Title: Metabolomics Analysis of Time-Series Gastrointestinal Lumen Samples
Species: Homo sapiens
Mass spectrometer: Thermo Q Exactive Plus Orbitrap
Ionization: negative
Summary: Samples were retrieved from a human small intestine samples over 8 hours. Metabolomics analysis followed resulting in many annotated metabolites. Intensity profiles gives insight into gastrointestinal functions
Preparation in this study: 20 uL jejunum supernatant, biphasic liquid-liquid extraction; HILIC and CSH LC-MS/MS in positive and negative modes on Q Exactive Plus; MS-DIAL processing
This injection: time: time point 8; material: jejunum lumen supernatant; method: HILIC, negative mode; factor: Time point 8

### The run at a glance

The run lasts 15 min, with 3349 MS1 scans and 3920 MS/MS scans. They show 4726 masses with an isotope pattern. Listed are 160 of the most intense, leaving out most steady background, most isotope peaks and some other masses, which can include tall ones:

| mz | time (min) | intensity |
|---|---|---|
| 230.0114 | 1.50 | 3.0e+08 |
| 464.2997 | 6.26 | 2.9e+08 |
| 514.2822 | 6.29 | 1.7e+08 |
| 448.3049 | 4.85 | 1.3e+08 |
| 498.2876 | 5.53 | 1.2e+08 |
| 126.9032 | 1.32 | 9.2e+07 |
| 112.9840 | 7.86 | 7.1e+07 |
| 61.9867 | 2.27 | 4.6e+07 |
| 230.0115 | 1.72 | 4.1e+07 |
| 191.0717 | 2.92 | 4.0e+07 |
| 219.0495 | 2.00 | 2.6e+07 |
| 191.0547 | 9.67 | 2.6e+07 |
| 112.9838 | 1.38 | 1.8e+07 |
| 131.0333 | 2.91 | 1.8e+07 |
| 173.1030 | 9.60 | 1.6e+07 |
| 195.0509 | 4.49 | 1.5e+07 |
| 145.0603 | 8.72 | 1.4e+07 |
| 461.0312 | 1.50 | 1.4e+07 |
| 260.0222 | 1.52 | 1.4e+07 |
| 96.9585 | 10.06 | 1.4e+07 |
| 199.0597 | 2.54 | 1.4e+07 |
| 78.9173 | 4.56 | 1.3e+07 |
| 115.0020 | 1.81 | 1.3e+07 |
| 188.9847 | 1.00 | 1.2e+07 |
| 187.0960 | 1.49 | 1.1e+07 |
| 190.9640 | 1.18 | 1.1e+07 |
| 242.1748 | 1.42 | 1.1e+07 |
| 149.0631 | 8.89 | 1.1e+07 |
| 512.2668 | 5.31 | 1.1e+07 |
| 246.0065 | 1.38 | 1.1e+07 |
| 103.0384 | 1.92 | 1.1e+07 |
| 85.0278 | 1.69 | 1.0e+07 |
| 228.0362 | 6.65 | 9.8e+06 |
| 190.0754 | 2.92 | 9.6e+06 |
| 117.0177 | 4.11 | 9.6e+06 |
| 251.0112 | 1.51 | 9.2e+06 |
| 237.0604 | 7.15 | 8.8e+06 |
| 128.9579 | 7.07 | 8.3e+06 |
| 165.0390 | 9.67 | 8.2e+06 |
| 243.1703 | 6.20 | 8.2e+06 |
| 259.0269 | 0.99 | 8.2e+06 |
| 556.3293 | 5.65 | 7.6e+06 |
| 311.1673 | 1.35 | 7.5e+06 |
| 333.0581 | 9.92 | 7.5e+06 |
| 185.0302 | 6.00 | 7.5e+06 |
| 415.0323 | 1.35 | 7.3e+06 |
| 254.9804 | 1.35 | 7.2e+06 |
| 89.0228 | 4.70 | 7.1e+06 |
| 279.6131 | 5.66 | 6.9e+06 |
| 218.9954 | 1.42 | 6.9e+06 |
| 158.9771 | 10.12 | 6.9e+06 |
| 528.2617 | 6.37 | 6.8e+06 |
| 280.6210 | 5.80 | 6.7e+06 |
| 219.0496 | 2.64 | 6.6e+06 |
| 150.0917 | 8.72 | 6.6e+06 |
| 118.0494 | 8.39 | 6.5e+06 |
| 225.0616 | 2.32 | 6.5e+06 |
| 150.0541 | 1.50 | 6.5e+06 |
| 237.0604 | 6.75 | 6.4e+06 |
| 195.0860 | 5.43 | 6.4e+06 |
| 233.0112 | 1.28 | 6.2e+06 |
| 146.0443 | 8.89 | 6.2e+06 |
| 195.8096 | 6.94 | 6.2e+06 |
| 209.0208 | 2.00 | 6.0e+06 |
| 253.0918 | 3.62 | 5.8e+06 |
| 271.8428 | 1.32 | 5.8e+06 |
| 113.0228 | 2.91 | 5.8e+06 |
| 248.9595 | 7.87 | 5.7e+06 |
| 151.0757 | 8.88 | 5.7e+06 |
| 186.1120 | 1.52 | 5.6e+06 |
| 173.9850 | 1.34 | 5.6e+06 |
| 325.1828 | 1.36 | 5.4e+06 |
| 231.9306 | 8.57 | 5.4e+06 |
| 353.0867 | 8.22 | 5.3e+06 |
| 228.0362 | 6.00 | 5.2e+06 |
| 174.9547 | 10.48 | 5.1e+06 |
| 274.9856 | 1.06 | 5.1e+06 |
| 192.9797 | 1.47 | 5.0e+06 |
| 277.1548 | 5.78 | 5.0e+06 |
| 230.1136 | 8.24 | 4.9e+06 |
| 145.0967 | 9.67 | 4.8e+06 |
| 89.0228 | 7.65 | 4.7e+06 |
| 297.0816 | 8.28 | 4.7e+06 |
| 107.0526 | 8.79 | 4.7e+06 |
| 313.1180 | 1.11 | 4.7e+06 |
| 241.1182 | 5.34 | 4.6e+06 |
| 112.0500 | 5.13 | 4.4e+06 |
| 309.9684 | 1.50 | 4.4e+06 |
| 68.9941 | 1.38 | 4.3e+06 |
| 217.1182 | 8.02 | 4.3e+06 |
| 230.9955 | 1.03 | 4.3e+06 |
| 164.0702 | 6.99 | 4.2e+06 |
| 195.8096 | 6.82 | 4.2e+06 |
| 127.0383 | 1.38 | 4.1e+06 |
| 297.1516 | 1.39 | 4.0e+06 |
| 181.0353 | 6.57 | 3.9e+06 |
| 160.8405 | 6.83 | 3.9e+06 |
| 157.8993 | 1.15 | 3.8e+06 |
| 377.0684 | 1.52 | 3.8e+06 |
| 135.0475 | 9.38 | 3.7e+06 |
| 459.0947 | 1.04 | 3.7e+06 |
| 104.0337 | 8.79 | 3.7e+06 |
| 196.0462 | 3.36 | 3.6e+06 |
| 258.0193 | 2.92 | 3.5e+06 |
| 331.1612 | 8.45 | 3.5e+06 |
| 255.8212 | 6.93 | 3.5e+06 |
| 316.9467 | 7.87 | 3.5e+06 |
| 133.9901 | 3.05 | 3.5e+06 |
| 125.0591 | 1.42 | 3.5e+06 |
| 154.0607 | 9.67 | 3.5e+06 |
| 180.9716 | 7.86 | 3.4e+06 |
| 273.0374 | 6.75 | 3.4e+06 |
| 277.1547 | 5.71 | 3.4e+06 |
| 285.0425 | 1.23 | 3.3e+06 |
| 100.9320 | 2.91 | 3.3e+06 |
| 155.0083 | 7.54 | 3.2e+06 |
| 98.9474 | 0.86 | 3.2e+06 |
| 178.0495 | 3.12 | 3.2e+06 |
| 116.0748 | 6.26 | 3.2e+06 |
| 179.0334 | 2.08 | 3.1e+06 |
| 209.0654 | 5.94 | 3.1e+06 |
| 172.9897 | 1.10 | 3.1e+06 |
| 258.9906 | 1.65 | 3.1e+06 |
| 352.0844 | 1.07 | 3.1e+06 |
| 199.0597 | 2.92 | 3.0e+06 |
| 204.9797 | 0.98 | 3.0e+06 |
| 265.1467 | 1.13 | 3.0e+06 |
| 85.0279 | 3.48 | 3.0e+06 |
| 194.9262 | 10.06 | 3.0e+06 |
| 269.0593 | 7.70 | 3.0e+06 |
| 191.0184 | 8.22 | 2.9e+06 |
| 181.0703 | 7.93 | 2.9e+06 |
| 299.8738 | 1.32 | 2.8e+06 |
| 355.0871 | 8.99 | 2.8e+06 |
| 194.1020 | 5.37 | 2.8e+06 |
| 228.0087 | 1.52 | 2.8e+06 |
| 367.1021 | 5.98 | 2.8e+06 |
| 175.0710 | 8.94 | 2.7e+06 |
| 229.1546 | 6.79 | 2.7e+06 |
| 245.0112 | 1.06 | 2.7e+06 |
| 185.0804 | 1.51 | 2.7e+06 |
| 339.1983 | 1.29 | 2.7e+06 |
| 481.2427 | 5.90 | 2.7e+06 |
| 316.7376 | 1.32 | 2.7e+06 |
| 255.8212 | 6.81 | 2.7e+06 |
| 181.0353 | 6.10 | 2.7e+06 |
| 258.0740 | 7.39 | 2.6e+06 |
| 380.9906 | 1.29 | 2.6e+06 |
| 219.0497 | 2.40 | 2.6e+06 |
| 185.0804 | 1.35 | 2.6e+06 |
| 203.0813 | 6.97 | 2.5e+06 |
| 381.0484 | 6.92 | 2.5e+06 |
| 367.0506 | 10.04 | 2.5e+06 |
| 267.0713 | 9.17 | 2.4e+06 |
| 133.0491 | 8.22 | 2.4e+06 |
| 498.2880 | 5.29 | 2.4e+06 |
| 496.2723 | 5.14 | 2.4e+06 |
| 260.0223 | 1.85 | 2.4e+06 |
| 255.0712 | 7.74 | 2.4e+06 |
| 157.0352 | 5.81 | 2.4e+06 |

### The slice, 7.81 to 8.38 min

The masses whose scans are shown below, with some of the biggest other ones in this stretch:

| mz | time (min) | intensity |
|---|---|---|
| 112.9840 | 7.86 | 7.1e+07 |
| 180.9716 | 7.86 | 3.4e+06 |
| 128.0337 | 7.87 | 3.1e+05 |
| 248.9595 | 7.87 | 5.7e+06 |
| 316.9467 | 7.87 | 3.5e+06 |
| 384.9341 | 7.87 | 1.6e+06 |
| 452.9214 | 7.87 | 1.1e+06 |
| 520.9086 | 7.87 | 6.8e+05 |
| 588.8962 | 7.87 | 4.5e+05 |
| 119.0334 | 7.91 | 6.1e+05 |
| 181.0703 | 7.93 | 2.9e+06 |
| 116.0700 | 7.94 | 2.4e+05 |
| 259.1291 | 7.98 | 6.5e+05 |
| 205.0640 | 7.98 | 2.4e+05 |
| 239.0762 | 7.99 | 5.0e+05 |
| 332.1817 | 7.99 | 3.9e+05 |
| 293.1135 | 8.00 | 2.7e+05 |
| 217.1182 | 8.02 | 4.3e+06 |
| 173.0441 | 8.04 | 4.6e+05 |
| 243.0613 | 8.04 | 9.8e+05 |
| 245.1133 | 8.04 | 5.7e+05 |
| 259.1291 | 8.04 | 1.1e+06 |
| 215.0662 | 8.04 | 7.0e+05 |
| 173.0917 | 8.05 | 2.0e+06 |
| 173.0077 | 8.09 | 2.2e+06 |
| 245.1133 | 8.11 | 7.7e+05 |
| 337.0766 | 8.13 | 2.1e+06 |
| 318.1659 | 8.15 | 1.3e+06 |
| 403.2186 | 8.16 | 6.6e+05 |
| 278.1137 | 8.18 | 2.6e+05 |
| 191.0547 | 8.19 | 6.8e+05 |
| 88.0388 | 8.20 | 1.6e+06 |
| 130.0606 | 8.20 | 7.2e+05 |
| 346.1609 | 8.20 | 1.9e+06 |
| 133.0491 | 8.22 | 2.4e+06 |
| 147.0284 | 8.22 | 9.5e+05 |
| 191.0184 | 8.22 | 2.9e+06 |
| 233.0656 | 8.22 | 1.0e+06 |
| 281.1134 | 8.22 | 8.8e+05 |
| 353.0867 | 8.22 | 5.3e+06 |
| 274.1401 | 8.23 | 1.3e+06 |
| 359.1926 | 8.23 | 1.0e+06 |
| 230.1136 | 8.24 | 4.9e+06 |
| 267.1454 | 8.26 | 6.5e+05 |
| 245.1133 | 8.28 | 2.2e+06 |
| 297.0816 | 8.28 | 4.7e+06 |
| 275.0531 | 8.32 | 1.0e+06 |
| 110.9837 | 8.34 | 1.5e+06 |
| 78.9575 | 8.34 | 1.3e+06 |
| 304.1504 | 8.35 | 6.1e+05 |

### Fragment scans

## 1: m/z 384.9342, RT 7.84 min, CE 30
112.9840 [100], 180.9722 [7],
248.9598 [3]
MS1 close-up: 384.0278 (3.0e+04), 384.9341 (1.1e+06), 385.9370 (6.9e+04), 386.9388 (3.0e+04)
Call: Probably not a sample metabolite as such: salt cluster ion, C6O6F9Na2-. (p = 0.96)

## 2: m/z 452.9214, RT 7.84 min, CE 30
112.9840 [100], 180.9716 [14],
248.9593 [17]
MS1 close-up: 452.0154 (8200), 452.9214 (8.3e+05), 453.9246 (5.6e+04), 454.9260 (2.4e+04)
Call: Likely inorganic or metal-containing ion. (p = 0.80)

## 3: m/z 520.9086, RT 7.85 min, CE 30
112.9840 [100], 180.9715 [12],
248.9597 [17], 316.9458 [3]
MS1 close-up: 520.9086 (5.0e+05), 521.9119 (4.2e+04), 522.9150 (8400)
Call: Likely inorganic or metal-containing ion. (p = 0.80)

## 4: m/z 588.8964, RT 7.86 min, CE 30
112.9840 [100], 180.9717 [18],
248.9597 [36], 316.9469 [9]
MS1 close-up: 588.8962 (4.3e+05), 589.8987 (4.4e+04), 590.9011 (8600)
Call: Likely inorganic or metal-containing ion. (p = 0.80)

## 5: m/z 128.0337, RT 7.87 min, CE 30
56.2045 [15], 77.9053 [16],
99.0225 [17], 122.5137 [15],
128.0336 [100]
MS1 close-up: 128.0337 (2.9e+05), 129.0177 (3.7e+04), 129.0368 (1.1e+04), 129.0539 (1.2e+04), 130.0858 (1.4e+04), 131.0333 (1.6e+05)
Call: Best ion formula, uncertain: C5H6NO3-. This scan alone may not settle the call.

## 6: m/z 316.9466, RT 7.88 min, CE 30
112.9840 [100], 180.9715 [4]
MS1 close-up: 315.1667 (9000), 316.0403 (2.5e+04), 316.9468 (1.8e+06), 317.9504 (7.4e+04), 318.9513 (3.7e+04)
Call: Probably not a sample metabolite as such: salt cluster ion, C5HO6F6Na2-. (p = 0.95)

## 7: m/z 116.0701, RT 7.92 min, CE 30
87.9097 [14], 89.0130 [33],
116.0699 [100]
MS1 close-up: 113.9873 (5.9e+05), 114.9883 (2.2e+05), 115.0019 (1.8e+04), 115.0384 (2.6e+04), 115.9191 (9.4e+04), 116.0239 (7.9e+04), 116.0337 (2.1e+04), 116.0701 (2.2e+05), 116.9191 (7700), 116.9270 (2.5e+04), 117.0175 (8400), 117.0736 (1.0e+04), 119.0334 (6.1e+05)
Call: Best ion formula, uncertain: C5H10NO2-. Possibly formed in the source.

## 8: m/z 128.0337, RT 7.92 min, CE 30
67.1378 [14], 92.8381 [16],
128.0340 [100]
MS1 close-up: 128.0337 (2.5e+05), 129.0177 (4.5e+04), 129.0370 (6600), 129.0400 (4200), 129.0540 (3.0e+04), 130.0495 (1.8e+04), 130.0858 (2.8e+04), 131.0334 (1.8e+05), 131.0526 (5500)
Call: Best ion formula, uncertain: C5H6NO3-. This scan alone may not settle the call.

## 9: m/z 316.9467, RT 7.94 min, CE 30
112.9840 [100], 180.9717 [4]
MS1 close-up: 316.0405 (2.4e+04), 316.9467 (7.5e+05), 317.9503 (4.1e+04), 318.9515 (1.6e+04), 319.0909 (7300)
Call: Probably not a sample metabolite as such: salt cluster ion, C5HO6F6Na2-. (p = 0.95)

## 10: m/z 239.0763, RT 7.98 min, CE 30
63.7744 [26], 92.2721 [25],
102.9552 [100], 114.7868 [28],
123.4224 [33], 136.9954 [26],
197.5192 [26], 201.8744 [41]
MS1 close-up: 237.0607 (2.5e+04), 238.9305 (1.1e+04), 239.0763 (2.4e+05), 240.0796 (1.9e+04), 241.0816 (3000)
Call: Best ion formula, uncertain: C8H15O8-. Some main peaks are unassigned, so the spectrum may be mixed.

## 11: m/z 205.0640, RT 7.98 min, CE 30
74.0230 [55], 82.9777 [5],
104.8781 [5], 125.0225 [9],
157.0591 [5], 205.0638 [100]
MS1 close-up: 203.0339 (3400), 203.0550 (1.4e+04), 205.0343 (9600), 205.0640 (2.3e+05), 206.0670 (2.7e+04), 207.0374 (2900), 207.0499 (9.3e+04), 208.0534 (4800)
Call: Likely Glycylmethionine, CSCCC(NC(=O)CN)C(=O)O or a close isomer (C7H14N2O3S, [M-H]-). (p = 0.77). Class: Carboxylic acids and derivatives. This scan alone may not settle the call.
Fragment ions:
  74.0230 C2H4NO2-
  125.0225 C6H5O3-
  157.0591 C6H9N2O3- (loss of CH4S)
  205.0638 C7H13N2O3S- (precursor)
Possible structures for C7H14N2O3S [M-H]- (probability):
  43% Glycylmethionine, CSCCC(NC(=O)CN)C(=O)O
  18% Methionylglycine, CSCCC(N)C(=O)NCC(=O)O
  5% 2-(methylcarbamoylamino)-4-methylsulfanylbutanoic acid, CNC(=O)NC(CCSC)C(=O)O
  34% something else

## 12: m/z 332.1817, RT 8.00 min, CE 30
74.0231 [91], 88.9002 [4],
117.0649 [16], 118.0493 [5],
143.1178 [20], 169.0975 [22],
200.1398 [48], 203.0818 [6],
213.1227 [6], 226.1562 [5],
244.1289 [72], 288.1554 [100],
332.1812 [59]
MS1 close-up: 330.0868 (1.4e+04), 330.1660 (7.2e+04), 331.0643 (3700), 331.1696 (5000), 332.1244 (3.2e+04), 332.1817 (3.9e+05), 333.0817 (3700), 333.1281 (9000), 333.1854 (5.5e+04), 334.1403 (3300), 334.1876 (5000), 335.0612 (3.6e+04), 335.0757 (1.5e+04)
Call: Likely formula C14H27N3O6 ([M-H]-, ion C14H26N3O6-). (p = 1.00).
Fragment ions:
  74.0231 C2H4NO2-
  117.0649 C4H9N2O2-
  118.0493 C4H8NO3-
  143.1178 C7H15N2O-
  169.0975 C8H13N2O2-
  203.0818 C11H11N2O2-
  213.1227 C10H17N2O3-
  244.1289 C10H18N3O4- (loss of C4H8O2)
  332.1812 C14H26N3O6- (precursor)

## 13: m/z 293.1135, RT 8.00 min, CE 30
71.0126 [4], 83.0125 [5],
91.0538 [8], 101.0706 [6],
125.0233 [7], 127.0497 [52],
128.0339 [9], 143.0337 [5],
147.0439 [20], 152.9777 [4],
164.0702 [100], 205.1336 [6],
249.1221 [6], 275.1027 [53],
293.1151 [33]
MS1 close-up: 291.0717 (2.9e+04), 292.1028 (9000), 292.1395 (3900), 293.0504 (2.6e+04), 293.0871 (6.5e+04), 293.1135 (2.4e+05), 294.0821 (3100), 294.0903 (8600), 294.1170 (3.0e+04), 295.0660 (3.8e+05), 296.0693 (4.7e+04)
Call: Likely 4-amino-4-[(1-carboxy-2-phenylethyl)carbamoyl]butanoic acid, NC(CCC(=O)O)C(=O)NC(Cc1ccccc1)C(=O)O or a close isomer (C14H18N2O5, [M-H]-). (p = 0.71). Class: Carboxylic acids and derivatives.
Fragment ions:
  71.0126 C3H3O2-
  83.0125 C4H3O2-
  91.0538 C7H7-
  101.0706 C4H9N2O-
  125.0233 C6H5O3-
  127.0497 C5H7N2O2-
  128.0339 C5H6NO3-
  143.0337 C6H7O4-
  147.0439 C9H7O2-
  164.0702 C9H10NO2-
  205.1336 C12H17N2O- (loss of C2O4)
  249.1221 C13H17N2O3- (loss of CO2)
  275.1027 C14H15N2O4- (loss of H2O)

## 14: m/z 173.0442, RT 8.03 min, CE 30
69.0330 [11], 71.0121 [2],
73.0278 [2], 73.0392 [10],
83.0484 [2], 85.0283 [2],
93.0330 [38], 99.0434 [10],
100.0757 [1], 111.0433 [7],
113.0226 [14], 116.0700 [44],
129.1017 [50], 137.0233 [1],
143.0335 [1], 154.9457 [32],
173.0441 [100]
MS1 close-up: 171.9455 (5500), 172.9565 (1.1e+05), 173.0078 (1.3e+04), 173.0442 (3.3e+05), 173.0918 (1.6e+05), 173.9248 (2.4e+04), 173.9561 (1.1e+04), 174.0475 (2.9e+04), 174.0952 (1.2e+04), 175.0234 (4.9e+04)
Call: Ion formula C7H9O5-; adduct and structure open. Possibly formed in the source.

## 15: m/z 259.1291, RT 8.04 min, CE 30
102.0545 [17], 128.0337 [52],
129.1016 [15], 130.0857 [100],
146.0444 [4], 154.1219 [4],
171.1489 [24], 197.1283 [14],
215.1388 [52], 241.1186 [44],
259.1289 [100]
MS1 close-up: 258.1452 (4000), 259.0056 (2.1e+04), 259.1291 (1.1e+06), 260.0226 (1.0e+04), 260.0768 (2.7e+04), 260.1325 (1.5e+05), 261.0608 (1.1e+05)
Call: Tentatively Leu-Glu, CC(C)CC(N)C(=O)NC(CCC(=O)O)C(=O)O or a related isomer (C11H20N2O5, [M-H]-). (p = 0.69). Class: Carboxylic acids and derivatives.
Fragment ions:
  102.0545 C4H8NO2-
  128.0337 C5H6NO3-
  129.1016 C6H13N2O-
  130.0857 C6H12NO2-
  146.0444 C5H8NO4-
  154.1219 C9H16NO-
  171.1489 C9H19N2O- (loss of C2O4)
  197.1283 C10H17N2O2- (loss of CH2O3)
  215.1388 C10H19N2O3- (loss of CO2)
  241.1186 C11H17N2O4- (loss of H2O)
  259.1289 C11H19N2O5- (precursor)
Possible structures for C11H20N2O5 [M-H]- (probability):
  10% Leu-Glu, CC(C)CC(N)C(=O)NC(CCC(=O)O)C(=O)O
  7% Isoleucylglutamate, CCC(C)C(N)C(=O)NC(CCC(=O)O)C(=O)O
  83% something else

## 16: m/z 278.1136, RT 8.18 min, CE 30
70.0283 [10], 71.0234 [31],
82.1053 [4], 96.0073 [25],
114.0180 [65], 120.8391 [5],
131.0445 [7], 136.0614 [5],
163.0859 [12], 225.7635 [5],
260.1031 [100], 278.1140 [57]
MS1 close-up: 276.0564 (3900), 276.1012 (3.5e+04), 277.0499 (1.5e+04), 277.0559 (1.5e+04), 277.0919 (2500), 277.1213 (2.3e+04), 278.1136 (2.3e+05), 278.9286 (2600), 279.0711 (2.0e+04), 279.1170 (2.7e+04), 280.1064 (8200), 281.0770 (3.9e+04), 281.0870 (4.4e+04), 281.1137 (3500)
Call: Tentatively Phe-Asn, NC(=O)CC(NC(=O)C(N)Cc1ccccc1)C(=O)O or a related isomer (C13H17N3O4, [M-H]-). (p = 0.61). Class: Carboxylic acids and derivatives.
Fragment ions:
  70.0283 C3H4NO-
  71.0234 C2H3N2O-
  96.0073 C4H2NO2-
  114.0180 C4H4NO3-
  131.0445 C4H7N2O3-
  136.0614 C4H10NO4-
  163.0859 C9H11N2O-
  260.1031 C13H14N3O3- (loss of H2O)
  278.1140 C13H16N3O4- (precursor)

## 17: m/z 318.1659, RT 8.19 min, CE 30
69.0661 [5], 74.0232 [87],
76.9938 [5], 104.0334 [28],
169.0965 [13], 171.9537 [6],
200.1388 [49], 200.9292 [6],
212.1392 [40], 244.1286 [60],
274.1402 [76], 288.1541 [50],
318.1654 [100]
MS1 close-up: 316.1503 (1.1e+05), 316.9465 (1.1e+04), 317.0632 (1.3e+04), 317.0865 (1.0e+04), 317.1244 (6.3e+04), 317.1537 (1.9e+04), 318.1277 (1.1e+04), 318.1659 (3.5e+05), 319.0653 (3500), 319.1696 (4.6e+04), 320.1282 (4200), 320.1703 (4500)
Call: Ion formula C13H24N3O6-; adduct and structure open. (p = 1.00). Class: Polypeptides.
Fragment ions:
  74.0232 C2H4NO2-
  104.0334 C3H6NO3-
  169.0965 C8H13N2O2-
  200.1388 C9H18N3O2-
  212.1392 C10H18N3O2-
  244.1286 C10H18N3O4- (loss of C3H6O2)
  288.1541 C12H22N3O5- (loss of CH2O)
  318.1654 C13H24N3O6- (precursor)

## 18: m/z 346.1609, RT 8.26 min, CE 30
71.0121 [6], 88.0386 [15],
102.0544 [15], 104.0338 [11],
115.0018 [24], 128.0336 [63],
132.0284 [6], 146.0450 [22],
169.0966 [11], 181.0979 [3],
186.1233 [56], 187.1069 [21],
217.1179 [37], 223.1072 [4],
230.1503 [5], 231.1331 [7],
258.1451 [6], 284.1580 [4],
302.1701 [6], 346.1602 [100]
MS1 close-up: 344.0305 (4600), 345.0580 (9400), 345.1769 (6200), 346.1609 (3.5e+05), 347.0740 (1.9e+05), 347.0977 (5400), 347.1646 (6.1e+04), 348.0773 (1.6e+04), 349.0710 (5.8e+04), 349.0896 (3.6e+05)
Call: Likely formula C14H25N3O7 ([M-H]-, ion C14H24N3O7-). (p = 0.99). Class: Polypeptides.
Fragment ions:
  88.0386 C3H6NO2-
  102.0544 C4H8NO2-
  104.0338 C3H6NO3-
  115.0018 C4H3O4-
  128.0336 C5H6NO3-
  132.0284 C4H6NO4-
  146.0450 C5H8NO4-
  169.0966 C8H13N2O2-
  181.0979 C9H13N2O2-
  186.1233 C8H16N3O2-
  187.1069 C8H15N2O3-
  217.1179 C9H17N2O4-
  223.1072 C11H15N2O3-
  231.1331 C10H19N2O4-
  284.1580 C13H22N3O4- (loss of CH2O3)
  302.1701 C13H24N3O5- (loss of CO2)
  346.1602 C14H24N3O7- (precursor)

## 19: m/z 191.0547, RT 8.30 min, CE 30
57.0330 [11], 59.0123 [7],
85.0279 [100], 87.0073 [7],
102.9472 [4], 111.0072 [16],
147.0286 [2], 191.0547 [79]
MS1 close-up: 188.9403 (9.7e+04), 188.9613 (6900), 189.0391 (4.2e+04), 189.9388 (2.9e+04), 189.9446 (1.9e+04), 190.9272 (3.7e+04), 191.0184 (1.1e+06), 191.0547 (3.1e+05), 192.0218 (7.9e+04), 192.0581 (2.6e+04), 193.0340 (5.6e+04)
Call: [M-H]- of C7H12O6, probably Quinic acid, O=C(O)C1(O)CC(O)C(O)C(O)C1. (p = 0.81) The spectrum may be mixed.
Fragment ions:
  57.0330 C3H5O-
  59.0123 C2H3O2- acetate or sugar cross-ring ion
  85.0279 C4H5O2-
  87.0073 C3H3O3-
  111.0072 C5H3O3-
  191.0547 C7H11O6- (precursor)
Possible structures for C7H12O6 [M-H]- (probability):
  81% Quinic acid, O=C(O)C1(O)CC(O)C(O)C(O)C1
  19% something else

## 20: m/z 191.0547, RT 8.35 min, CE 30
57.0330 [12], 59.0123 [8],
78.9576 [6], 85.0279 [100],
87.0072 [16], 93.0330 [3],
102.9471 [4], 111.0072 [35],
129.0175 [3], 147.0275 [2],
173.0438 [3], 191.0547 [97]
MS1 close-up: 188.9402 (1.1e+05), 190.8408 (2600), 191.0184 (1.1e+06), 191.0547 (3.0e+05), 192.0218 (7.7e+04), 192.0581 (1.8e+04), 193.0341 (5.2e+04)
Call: C7H12O6, [M-H]-: Quinic acid or an isomer (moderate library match). C1C(O)C(O)C(O)CC1(O)C(=O)O.
Fragment ions:
  59.0123 C2H3O2-
  85.0279 C4H5O2-
  87.0072 C3H3O3-
  93.0330 C6H5O-
  173.0438 C7H9O5- (loss of H2O)
  191.0547 C7H11O6- (precursor)

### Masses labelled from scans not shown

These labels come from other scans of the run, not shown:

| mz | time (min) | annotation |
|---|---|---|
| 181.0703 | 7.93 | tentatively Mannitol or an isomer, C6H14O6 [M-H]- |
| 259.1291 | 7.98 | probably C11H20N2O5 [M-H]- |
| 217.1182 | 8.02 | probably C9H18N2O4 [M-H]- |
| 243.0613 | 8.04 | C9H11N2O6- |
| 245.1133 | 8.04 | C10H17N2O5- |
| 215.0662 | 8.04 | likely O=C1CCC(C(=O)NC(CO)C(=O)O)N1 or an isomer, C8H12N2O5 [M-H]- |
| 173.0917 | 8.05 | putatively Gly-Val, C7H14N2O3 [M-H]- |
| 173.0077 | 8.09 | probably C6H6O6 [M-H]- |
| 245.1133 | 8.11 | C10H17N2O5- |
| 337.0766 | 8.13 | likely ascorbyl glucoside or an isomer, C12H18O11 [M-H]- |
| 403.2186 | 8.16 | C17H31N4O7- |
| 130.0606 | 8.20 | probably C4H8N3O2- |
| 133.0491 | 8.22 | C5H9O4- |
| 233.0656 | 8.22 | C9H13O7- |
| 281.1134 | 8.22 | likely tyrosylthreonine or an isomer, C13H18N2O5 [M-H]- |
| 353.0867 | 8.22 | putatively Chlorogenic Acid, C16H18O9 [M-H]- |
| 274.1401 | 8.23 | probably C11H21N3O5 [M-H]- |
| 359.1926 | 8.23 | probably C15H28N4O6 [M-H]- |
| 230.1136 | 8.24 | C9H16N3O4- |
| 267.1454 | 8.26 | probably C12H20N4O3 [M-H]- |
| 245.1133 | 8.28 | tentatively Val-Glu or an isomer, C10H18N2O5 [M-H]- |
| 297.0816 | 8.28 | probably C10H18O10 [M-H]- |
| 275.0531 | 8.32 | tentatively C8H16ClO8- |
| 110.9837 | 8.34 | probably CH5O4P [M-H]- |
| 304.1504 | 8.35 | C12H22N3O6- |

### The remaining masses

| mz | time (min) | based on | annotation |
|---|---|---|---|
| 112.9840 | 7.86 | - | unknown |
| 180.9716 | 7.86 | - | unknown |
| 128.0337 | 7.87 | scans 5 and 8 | tentatively C5H6NO3- |
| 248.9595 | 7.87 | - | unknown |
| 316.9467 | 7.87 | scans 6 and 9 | probably a salt cluster ion |
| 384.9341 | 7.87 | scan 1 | probably a salt cluster ion |
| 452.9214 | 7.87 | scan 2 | probably an inorganic or metal-containing ion |
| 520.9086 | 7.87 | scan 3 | probably an inorganic or metal-containing ion |
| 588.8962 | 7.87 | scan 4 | probably an inorganic or metal-containing ion |
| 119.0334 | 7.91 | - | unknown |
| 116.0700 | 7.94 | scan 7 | tentatively C5H10NO2- |
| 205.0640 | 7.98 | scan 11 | likely Glycylmethionine or an isomer, C7H14N2O3S [M-H]- |
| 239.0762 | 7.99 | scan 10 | tentatively C8H15O8- (the spectrum may be mixed) |
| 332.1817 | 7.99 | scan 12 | probably C14H27N3O6 [M-H]- |
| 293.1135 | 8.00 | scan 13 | likely 4-amino-4-[(1-carboxy-2-phenylethyl)carbamoyl]butanoic acid or an isomer, C14H18N2O5 [M-H]- |
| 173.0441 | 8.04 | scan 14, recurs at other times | probably C7H9O5- (perhaps background, or a peak's tail) |
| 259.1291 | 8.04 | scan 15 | tentatively Leu-Glu or an isomer, C11H20N2O5 [M-H]- |
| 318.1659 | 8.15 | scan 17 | C13H24N3O6- |
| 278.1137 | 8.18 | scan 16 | tentatively Phe-Asn or an isomer, C13H17N3O4 [M-H]- |
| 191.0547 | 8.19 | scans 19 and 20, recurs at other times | likely Quinic acid, C7H12O6 [M-H]- (the spectrum may be mixed) (perhaps background, or a peak's tail) |
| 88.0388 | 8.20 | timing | probably an in-source fragment of the molecule that gives 346.1609 (C14H25N3O7) |
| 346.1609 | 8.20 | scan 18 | probably C14H25N3O7 [M-H]- |
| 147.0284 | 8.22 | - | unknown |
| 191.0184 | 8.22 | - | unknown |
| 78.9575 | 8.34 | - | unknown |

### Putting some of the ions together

- At 8.20 min, 2 masses probably come from one molecule, C14H25N3O7: 346.1609 [M-H]- and 88.0388 fragment.